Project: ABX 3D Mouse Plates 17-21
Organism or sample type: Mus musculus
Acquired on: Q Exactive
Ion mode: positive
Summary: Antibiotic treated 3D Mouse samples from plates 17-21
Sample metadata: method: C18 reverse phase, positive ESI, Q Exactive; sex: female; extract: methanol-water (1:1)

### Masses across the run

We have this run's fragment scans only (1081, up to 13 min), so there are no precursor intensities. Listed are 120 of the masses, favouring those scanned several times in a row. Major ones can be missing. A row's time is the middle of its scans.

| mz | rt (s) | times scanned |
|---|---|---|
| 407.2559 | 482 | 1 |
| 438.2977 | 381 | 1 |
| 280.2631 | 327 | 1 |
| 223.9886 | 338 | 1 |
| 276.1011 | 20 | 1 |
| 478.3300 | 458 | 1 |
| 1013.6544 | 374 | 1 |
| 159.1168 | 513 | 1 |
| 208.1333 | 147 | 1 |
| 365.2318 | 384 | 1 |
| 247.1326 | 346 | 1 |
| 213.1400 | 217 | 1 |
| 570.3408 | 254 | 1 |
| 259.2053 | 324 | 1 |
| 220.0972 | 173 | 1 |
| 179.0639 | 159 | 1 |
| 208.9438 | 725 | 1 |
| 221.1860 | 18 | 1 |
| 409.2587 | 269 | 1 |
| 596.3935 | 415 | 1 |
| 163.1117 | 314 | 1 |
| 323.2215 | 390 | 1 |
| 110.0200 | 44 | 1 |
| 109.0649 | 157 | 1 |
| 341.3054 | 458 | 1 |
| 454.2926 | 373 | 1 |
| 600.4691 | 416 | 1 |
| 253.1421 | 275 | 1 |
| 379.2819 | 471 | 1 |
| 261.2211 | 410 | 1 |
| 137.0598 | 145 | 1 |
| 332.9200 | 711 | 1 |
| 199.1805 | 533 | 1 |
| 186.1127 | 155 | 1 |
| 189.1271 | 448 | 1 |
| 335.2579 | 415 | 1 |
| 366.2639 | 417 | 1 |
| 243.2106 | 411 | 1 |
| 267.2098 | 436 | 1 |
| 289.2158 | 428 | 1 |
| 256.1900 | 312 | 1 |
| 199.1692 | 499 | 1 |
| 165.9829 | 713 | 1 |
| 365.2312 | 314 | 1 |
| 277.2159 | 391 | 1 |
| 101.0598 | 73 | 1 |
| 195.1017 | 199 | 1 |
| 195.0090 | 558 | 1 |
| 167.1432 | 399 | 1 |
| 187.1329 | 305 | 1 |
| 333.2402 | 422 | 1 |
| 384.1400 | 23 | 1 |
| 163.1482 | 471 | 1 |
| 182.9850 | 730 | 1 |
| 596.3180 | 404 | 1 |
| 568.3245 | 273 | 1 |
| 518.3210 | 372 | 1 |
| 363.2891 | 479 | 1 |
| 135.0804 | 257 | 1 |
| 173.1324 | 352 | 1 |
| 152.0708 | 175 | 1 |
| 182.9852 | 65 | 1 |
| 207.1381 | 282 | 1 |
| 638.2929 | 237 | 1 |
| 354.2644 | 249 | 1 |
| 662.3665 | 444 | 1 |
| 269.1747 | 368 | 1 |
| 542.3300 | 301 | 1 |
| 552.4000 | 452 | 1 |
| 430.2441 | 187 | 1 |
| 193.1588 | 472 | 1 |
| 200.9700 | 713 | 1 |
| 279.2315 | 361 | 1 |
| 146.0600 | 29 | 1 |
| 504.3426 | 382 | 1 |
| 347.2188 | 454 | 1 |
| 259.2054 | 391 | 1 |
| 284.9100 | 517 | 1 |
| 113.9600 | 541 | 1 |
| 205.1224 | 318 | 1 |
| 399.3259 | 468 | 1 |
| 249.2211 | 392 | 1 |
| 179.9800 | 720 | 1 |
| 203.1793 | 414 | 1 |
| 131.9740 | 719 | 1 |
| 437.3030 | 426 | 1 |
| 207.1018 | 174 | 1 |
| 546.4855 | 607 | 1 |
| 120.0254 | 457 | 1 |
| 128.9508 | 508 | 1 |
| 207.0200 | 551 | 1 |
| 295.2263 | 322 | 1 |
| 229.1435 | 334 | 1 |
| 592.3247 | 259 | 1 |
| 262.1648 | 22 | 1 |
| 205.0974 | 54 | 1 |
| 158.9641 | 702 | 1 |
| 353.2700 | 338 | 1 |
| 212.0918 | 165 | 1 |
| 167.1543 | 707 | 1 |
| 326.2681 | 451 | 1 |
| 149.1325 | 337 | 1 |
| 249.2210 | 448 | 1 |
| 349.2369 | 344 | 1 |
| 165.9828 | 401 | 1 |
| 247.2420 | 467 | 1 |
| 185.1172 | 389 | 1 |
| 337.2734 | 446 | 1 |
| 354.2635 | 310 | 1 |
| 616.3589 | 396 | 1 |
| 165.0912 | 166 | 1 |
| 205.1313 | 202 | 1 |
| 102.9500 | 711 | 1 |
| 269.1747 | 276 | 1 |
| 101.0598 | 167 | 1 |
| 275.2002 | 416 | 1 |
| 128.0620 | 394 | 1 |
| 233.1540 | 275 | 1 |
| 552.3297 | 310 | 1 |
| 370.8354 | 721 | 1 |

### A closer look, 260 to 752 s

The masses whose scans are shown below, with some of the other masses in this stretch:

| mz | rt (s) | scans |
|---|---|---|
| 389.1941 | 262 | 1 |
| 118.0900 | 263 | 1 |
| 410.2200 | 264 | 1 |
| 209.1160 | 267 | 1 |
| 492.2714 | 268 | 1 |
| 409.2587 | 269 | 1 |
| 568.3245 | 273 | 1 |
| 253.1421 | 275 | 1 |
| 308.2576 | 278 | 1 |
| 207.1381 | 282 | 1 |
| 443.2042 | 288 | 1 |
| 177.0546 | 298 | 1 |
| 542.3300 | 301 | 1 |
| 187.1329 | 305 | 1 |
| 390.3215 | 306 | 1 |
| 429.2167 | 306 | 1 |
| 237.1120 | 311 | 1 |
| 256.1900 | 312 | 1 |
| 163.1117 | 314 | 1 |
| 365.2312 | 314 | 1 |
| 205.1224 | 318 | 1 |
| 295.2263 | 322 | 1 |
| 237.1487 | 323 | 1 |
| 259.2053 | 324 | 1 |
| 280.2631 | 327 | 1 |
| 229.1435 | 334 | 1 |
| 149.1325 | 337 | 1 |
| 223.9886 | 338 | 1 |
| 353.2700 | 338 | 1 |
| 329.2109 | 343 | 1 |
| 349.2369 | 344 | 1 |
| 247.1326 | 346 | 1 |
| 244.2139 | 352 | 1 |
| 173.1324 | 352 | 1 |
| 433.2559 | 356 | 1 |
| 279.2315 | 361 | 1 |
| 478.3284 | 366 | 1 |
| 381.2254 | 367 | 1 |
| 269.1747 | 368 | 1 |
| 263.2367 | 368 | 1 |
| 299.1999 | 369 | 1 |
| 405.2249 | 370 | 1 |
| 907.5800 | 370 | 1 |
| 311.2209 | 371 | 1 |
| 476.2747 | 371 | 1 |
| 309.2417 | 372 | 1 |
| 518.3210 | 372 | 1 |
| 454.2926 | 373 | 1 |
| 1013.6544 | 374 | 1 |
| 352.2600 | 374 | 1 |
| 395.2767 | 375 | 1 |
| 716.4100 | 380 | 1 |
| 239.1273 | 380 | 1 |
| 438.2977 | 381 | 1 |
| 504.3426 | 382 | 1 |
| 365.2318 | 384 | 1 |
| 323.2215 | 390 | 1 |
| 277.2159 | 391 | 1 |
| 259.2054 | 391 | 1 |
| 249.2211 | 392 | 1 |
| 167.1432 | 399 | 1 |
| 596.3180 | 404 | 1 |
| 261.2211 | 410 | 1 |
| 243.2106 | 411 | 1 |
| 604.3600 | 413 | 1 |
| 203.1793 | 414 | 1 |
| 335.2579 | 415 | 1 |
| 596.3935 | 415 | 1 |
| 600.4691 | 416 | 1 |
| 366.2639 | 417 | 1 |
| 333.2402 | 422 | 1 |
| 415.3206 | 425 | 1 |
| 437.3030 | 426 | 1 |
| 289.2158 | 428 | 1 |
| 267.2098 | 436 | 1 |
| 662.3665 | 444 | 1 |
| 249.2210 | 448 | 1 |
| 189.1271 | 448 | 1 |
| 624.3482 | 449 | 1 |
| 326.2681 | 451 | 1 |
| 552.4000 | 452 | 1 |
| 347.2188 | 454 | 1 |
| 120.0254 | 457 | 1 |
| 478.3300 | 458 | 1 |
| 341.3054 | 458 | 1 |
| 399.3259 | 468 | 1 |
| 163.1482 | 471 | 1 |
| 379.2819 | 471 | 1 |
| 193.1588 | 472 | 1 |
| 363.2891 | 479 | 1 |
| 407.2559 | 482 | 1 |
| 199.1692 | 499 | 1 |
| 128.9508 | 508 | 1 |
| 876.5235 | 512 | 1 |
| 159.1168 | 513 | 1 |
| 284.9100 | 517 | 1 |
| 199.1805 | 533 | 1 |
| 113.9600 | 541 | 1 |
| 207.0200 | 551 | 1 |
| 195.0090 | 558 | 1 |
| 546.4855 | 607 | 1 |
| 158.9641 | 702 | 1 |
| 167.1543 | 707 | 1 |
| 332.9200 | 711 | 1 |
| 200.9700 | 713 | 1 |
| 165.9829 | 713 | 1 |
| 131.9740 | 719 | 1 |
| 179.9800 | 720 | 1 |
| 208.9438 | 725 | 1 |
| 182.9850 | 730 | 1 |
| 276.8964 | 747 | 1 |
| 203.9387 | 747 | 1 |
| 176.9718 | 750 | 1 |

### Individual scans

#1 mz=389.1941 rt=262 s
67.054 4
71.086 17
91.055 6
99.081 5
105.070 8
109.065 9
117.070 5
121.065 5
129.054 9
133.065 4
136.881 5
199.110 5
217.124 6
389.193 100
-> Low-mass fragments fit 129.054 C6H9O3+, 121.065 C8H9O+, 117.070 C9H9+, 109.065 C7H9O+, 105.070 C8H9+, 99.081 C6H11O+, 91.055 C7H7+, 71.086 C5H11+, 67.054 C5H7+.

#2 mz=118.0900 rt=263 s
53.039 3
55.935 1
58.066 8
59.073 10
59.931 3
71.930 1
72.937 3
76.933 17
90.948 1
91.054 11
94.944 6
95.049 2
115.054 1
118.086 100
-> Unassigned.

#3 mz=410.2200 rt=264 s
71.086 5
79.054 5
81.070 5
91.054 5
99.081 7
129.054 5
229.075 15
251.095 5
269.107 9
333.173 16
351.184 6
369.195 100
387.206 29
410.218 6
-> Low-mass fragments fit 129.054 C6H9O3+, 99.081 C6H11O+, 91.054 C7H7+, 81.070 C6H9+, 79.054 C6H7+.

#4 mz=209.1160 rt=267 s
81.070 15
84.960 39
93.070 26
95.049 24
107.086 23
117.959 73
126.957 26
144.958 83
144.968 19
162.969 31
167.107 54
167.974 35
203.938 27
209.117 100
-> Best ion formula, uncertain: C12H17O3+.

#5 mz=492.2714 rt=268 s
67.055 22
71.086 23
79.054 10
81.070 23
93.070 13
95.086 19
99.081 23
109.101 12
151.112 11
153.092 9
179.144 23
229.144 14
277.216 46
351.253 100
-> Best ion formula, uncertain: C23H43NO8P+. Likely class: Glycerophospholipids.
Peaks: 67.055 = C5H7+; 71.086 = C5H11+; 79.054 = C6H7+; 81.070 = C6H9+; 93.070 = C7H9+; 95.086 = C7H11+; 99.081 = C6H11O+; 109.101 = C8H13+; 151.112 = C10H15O+; 153.092 = C9H13O2+; 179.144 = C12H19O+; 229.144 = C12H21O4+; 277.216 = C18H29O2+; 351.253 = C21H35O4+

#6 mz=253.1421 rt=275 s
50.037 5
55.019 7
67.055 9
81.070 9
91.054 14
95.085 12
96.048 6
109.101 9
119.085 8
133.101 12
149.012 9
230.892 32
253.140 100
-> Low-mass fragments fit 133.101 C10H13+, 119.085 C9H11+, 109.101 C8H13+, 95.085 C7H11+, 91.054 C7H7+, 81.070 C6H9+, 67.055 C5H7+.

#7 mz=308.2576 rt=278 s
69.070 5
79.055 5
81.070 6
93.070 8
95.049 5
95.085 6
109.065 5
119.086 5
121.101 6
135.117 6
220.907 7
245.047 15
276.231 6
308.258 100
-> Precursor loses CH4O to 276.231. Low-mass fragments fit 135.117 C10H15+, 121.101 C9H13+, 119.086 C9H11+, 109.065 C7H9O+, 95.085 C7H11+, 95.049 C6H7O+, 93.070 C7H9+, 81.070 C6H9+, 79.055 C6H7+, 69.070 C5H9+.

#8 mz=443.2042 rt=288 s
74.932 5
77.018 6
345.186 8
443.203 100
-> Best ion formula, uncertain: C23H32NaO7+. This scan alone may not settle the call.

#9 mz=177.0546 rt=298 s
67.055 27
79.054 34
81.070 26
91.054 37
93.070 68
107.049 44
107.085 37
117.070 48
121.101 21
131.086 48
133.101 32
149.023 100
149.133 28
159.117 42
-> Likely formula C10H8O3 ([M+H]+, ion C10H9O3+). This scan alone may not settle the call.
Peaks: 79.054 = C6H7+; 91.054 = C7H7+; 93.070 = C7H9+; 107.049 = C7H7O+; 149.023 = C8H5O3+

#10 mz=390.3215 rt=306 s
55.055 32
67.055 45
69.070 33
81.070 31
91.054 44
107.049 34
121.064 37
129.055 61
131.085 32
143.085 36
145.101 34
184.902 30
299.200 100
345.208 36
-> Low-mass fragments fit 145.101 C11H13+, 143.085 C11H11+, 131.085 C10H11+, 129.055 C6H9O3+, 121.064 C8H9O+, 107.049 C7H7O+, 91.054 C7H7+, 81.070 C6H9+, 69.070 C5H9+, 67.055 C5H7+, 55.055 C4H7+.

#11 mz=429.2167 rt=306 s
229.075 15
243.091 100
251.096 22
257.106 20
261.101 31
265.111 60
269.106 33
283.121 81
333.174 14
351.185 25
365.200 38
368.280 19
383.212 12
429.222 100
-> Precursor loses CH2O2 to 383.212, CH2O2 + H2O to 365.200. Tentative formulas, best first: C19H33N4O5S+, score 0.37.

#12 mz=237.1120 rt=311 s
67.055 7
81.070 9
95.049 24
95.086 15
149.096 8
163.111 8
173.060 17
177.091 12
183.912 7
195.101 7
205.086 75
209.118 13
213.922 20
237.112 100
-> Likely formula C13H16O4 ([M+H]+, ion C13H17O4+).
Peaks: 67.055 = C5H7+; 81.070 = C6H9+; 95.049 = C6H7O+; 95.086 = C7H11+; 149.096 = C10H13O+; 163.111 = C11H15O+; 173.060 = C11H9O2+; 177.091 = C11H13O2+; 195.101 = C11H15O3+; 205.086 = C12H13O3+; 209.118 = C12H17O3+; 237.112 = precursor

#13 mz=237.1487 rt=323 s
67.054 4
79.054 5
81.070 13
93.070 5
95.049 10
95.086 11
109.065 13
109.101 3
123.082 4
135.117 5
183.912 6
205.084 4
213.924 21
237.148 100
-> Best ion formula, uncertain: C14H21O3+.
Peaks: 67.054 = C5H7+; 79.054 = C6H7+; 81.070 = C6H9+; 93.070 = C7H9+; 95.049 = C6H7O+; 95.086 = C7H11+; 109.065 = C7H9O+; 109.101 = C8H13+; 135.117 = C10H15+; 237.148 = precursor

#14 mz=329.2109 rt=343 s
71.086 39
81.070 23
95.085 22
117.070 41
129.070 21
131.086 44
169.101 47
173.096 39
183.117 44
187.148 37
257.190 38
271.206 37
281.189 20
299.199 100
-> Composition C21H29O3+; not identified further.
Peaks: 71.086 = C5H11+; 81.070 = C6H9+; 95.085 = C7H11+; 117.070 = C9H9+; 129.070 = C10H9+; 131.086 = C10H11+; 169.101 = C13H13+; 173.096 = C12H13O+; 183.117 = C14H15+; 187.148 = C14H19+; 257.190 = C18H25O+; 271.206 = C19H27O+; 281.189 = C20H25O+

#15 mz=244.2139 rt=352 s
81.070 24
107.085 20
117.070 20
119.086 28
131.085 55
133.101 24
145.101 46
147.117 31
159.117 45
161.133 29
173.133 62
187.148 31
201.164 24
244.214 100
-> Best ion formula, uncertain: C18H27+. The selected precursor is its M+1 isotope peak.

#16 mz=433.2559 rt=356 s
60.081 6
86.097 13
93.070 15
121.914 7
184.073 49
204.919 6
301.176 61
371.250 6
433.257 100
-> Low-mass fragments fit 93.070 C7H9+, 86.097 C5H12N+, 60.081 C3H10N+.

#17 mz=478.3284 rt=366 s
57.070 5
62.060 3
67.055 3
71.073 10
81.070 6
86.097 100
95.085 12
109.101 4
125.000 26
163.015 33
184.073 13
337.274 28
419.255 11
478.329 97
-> Likely the lipid LPC 16:0 (C24H50NO7P, [M+H-H2O]+).
Peaks: 57.070 = C4H9+; 81.070 = C6H9+; 86.097 = C5H12N+; 95.085 = C7H11+; 125.000 = C2H6O4P+; 163.015 = C5H8O4P+; 184.073 = C5H15NO4P+; 337.274 = C21H37O3+; 419.255 = C21H40O6P+; 478.329 = precursor

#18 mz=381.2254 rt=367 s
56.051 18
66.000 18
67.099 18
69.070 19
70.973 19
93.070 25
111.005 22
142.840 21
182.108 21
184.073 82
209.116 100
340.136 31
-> Low-mass fragments fit 93.070 C7H9+, 69.070 C5H9+.

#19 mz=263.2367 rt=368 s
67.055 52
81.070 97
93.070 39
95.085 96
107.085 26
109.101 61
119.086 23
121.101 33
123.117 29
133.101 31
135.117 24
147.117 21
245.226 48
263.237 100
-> Composition C18H31O+; not identified further. Likely class: Fatty Acyls.
Peaks: 67.055 = C5H7+; 81.070 = C6H9+; 93.070 = C7H9+; 95.085 = C7H11+; 107.085 = C8H11+; 109.101 = C8H13+; 119.086 = C9H11+; 121.101 = C9H13+; 123.117 = C9H15+; 133.101 = C10H13+; 135.117 = C10H15+; 147.117 = C11H15+; 245.226 = C18H29+; 263.237 = precursor

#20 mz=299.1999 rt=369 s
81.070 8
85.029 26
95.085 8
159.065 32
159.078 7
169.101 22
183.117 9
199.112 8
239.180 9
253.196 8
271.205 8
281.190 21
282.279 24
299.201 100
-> Best ion formula, uncertain: C20H27O2+.
Peaks: 81.070 = C6H9+; 85.029 = C4H5O2+; 95.085 = C7H11+; 169.101 = C13H13+; 183.117 = C14H15+; 199.112 = C14H15O+; 239.180 = C18H23+; 253.196 = C19H25+; 271.205 = C19H27O+; 281.190 = C20H25O+; 299.201 = precursor

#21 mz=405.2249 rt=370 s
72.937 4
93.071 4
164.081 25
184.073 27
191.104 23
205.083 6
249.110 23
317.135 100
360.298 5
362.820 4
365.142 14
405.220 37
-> Best ion formula, uncertain: C21H34NaO6+.
Peaks: 191.104 = C10H16NaO2+; 205.083 = C10H14NaO3+; 249.110 = C12H18NaO4+; 317.135 = C16H22NaO5+; 405.220 = precursor

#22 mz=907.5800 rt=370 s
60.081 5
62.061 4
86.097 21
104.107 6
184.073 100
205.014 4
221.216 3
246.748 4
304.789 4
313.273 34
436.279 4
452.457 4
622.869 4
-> A weak lead: PE O-16:0, C21H44NO7P, [2M+H]+. Another ion of the same compound would help confirm this.
Peaks: 60.081 = C3H10N+; 86.097 = C5H12N+; 104.107 = C5H14NO+; 184.073 = C5H15NO4P+; 313.273 = C19H37O3+

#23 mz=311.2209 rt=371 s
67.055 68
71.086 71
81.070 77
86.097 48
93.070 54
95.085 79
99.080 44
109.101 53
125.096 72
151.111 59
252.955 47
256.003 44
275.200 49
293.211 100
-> Precursor loses H2O to 293.211, 2 H2O to 275.200. Low-mass fragments fit 151.111 C10H15O+, 125.096 C8H13O+, 109.101 C8H13+, 99.080 C6H11O+, 95.085 C7H11+, 93.070 C7H9+, 86.097 C5H12N+, 81.070 C6H9+, 71.086 C5H11+, 67.055 C5H7+.

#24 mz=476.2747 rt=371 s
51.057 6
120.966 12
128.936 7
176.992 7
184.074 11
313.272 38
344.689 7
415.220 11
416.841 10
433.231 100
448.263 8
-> A weak lead: LPE 16:0, C21H44NO7P, [M+Na]+.
Peaks: 176.992 = C3H7NaO5P+; 433.231 = C19H39NaO7P+

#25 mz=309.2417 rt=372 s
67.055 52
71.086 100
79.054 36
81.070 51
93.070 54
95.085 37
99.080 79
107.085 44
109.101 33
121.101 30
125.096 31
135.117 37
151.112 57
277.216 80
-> A weak lead: FA 18:3;O methyl ester, C19H32O3, [M+H]+.
Peaks: 67.055 = C5H7+; 71.086 = C5H11+; 79.054 = C6H7+; 81.070 = C6H9+; 93.070 = C7H9+; 95.085 = C7H11+; 99.080 = C6H11O+; 107.085 = C8H11+; 109.101 = C8H13+; 121.101 = C9H13+; 125.096 = C8H13O+; 135.117 = C10H15+; 151.112 = C10H15O+; 277.216 = C18H29O2+

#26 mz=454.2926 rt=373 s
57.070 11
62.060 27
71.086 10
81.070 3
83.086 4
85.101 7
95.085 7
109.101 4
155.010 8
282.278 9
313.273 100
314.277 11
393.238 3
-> Comes out with scan 22, and together they fit one molecule, C21H44NO7P, as [2M+H]+ there and [M+H]+ here. Fragments are those of a lysophosphatidylethanolamine. Mass fits LPE 16:0, C21H44NO7P, as [M+H]+.
Peaks: 57.070 = C4H9+; 62.060 = C2H8NO+; 71.086 = C5H11+; 85.101 = C6H13+; 95.085 = C7H11+; 109.101 = C8H13+; 155.010 = C3H8O5P+; 282.278 = C18H36NO+; 313.273 = C19H37O3+

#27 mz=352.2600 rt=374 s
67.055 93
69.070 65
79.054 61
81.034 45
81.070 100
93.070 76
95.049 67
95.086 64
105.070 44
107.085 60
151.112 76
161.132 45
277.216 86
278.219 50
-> Low-mass fragments fit 161.132 C12H17+, 151.112 C10H15O+, 107.085 C8H11+, 105.070 C8H9+, 95.086 C7H11+, 95.049 C6H7O+, 93.070 C7H9+, 81.070 C6H9+, 81.034 C5H5O+, 79.054 C6H7+, 69.070 C5H9+, 67.055 C5H7+. Tentative formulas, best first: C19H34N3O3+, score 0.16.

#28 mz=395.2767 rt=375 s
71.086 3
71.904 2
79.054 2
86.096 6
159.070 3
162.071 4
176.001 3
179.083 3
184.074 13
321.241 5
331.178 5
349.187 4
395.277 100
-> Low-mass fragments fit 86.096 C5H12N+, 79.054 C6H7+, 71.086 C5H11+.

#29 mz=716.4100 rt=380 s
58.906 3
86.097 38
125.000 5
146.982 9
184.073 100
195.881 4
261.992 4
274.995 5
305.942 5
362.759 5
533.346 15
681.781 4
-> Low-mass fragments fit 86.097 C5H12N+. Tentative formulas, best first: C34H64NNaO11P+, score 0.18.

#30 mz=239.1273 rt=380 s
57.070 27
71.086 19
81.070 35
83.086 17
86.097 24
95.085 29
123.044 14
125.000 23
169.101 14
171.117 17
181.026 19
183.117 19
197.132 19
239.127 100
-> Low-mass fragments fit 171.117 C13H15+, 123.044 C7H7O2+, 95.085 C7H11+, 86.097 C5H12N+, 83.086 C6H11+, 81.070 C6H9+, 71.086 C5H11+, 57.070 C4H9+.

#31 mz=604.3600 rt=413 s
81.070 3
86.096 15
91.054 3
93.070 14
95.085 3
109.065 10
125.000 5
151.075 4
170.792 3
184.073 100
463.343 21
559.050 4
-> Best ion formula, uncertain: C30H55NO9P+.
Peaks: 86.096 = C5H12N+; 93.070 = C7H9+; 109.065 = C7H9O+; 125.000 = C2H6O4P+; 151.075 = C9H11O2+; 184.073 = C5H15NO4P+; 463.343 = C28H47O5+

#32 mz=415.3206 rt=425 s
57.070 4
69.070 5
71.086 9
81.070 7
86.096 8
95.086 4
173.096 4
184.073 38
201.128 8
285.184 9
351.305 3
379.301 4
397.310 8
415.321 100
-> Precursor loses H2O to 397.310. Low-mass fragments fit 95.086 C7H11+, 86.096 C5H12N+, 81.070 C6H9+, 71.086 C5H11+, 69.070 C5H9+, 57.070 C4H9+.

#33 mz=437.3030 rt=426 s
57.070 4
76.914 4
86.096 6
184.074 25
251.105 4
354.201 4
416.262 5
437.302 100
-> Low-mass fragments fit 86.096 C5H12N+, 57.070 C4H9+.

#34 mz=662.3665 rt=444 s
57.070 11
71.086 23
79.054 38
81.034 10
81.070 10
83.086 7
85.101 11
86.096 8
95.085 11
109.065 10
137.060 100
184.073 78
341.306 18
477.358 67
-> A weak lead: PS 26:3;O, C32H56NO11P, [M+H]+.
Peaks: 57.070 = C4H9+; 71.086 = C5H11+; 79.054 = C6H7+; 81.034 = C5H5O+; 81.070 = C6H9+; 83.086 = C6H11+; 85.101 = C6H13+; 86.096 = C5H12N+; 95.085 = C7H11+; 109.065 = C7H9O+; 137.060 = C8H9O2+; 184.073 = C5H15NO4P+; 341.306 = C21H41O3+; 477.358 = C29H49O5+

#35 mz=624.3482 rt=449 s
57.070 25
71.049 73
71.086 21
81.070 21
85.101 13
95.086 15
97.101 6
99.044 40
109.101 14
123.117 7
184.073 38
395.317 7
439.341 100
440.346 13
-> A weak lead: PS 23:1;O, C29H54NO11P, [M+H]+.
Peaks: 57.070 = C4H9+; 71.049 = C4H7O+; 71.086 = C5H11+; 81.070 = C6H9+; 85.101 = C6H13+; 95.086 = C7H11+; 97.101 = C7H13+; 99.044 = C5H7O2+; 109.101 = C8H13+; 123.117 = C9H15+; 184.073 = C5H15NO4P+; 395.317 = C24H43O4+; 439.341 = C26H47O5+

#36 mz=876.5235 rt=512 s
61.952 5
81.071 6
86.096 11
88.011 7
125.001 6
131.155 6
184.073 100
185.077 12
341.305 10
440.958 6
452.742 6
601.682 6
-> Low-mass fragments fit 131.155 C7H19N2+, 86.096 C5H12N+.

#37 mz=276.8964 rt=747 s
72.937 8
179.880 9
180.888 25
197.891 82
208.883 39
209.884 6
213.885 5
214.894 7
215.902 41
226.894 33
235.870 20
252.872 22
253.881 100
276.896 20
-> Likely inorganic or metal-containing ion.

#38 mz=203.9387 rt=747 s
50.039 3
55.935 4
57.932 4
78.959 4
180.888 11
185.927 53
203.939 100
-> Reads as iron adduct ion (FeCH8O6S+).

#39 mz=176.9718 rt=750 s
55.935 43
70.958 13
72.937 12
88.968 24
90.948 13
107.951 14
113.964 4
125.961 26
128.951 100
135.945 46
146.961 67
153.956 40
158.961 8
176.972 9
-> Likely inorganic or metal-containing ion.

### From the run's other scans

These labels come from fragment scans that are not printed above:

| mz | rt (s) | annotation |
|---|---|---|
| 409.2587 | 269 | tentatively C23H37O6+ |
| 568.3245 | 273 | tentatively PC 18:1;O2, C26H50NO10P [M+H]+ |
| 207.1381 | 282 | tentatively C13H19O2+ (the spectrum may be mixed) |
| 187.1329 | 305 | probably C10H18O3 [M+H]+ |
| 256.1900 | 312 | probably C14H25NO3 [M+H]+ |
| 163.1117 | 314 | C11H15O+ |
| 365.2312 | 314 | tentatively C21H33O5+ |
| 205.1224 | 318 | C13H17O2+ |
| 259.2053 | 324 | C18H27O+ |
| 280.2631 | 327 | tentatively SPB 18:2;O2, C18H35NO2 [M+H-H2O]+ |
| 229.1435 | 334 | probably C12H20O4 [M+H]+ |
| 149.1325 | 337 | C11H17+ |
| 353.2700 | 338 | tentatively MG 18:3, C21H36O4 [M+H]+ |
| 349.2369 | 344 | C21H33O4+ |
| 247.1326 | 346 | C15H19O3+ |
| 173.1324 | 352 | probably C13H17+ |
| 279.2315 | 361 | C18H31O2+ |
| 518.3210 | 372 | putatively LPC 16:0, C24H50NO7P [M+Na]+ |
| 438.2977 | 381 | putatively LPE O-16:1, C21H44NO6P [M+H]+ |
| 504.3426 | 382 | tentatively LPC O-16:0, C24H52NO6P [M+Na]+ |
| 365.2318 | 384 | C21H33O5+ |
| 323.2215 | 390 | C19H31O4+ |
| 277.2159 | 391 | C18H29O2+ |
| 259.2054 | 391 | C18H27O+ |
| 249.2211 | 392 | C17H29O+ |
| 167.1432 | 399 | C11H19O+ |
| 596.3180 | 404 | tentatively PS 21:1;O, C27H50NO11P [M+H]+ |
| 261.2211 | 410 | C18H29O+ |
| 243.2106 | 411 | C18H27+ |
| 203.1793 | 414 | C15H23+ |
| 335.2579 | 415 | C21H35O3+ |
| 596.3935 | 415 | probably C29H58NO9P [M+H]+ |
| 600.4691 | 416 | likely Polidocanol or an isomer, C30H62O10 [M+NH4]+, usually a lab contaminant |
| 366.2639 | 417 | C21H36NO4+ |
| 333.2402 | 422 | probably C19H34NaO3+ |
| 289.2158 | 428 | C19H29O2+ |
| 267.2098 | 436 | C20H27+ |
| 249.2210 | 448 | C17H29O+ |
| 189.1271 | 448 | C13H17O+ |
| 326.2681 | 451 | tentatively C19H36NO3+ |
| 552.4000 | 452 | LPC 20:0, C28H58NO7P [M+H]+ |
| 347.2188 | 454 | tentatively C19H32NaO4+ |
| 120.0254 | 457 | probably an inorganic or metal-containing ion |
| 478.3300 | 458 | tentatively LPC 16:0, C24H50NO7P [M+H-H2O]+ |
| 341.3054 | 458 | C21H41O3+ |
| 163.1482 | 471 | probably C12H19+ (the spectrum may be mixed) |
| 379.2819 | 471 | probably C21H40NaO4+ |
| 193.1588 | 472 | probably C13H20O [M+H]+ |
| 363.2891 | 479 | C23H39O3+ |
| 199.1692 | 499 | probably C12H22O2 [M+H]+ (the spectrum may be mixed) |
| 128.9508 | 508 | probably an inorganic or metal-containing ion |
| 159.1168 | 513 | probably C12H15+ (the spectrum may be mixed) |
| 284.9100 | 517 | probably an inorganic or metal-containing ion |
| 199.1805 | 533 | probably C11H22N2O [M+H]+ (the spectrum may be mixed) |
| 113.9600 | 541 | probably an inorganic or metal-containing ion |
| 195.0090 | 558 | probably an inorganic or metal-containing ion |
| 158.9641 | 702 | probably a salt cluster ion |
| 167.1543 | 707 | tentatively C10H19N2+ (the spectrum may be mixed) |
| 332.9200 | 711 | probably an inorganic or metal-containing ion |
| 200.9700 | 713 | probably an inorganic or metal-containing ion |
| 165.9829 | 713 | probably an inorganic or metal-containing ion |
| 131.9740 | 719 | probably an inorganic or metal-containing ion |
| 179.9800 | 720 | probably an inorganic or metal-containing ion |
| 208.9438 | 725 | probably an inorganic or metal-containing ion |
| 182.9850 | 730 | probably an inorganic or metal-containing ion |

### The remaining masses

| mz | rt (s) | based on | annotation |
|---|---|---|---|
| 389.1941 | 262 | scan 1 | no label |
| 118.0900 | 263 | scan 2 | no label |
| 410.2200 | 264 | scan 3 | no label |
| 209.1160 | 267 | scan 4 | tentatively C12H17O3+ |
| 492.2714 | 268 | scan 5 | tentatively C23H43NO8P+ |
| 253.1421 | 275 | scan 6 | no label |
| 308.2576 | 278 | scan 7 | no label |
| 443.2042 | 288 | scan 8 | tentatively C23H32NaO7+ |
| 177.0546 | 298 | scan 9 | probably C10H8O3 [M+H]+ |
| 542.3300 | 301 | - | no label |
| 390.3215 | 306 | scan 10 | no label |
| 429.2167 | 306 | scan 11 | no label |
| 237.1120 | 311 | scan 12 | probably C13H16O4 [M+H]+ |
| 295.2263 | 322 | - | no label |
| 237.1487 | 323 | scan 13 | tentatively C14H21O3+ |
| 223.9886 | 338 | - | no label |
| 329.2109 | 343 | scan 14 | C21H29O3+ |
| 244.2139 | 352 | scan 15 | perhaps an isotope peak of C18H27+ |
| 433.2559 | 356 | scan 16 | no label |
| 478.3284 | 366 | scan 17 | likely LPC 16:0, C24H50NO7P [M+H-H2O]+ |
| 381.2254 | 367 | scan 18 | no label |
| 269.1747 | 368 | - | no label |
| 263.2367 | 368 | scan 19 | C18H31O+ |
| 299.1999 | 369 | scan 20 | tentatively C20H27O2+ |
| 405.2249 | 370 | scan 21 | tentatively C21H34NaO6+ |
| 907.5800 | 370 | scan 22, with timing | probably [2M+H]+ of the molecule that gives 454.2926 (LPE 16:0) |
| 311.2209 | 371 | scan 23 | no label |
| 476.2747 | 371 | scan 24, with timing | probably [M+Na]+ of the molecule that gives 454.2926 (LPE 16:0) |
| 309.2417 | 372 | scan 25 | tentatively FA 18:3;O methyl ester, C19H32O3 [M+H]+ |
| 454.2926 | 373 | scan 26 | LPE 16:0, C21H44NO7P [M+H]+ |
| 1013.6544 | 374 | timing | probably [2M+Na]+ of the molecule that gives 518.3210 (putatively LPC 16:0) |
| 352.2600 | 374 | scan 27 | no label |
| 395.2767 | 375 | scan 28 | no label |
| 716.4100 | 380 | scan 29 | no label |
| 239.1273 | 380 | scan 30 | no label |
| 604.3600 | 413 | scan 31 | tentatively C30H55NO9P+ |
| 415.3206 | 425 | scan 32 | no label |
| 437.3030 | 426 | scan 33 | no label |
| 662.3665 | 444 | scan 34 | tentatively PS 26:3;O, C32H56NO11P [M+H]+ |
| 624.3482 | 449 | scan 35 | tentatively PS 23:1;O, C29H54NO11P [M+H]+ |
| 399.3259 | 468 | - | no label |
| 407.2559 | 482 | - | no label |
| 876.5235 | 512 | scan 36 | no label |
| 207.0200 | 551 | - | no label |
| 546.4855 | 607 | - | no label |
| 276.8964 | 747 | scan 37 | probably an inorganic or metal-containing ion |
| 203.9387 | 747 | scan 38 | probably an iron adduct ion |
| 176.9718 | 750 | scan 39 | probably an inorganic or metal-containing ion |

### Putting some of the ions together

- At 372 s, 2 masses probably come from one molecule, putatively LPC 16:0 (C24H50NO7P): 518.3210 [M+Na]+ and 1013.6544 [2M+Na]+.
- At 373 s, 3 masses probably come from one molecule, LPE 16:0 (C21H44NO7P): 454.2926 [M+H]+, 476.2747 [M+Na]+ and 907.5800 [2M+H]+.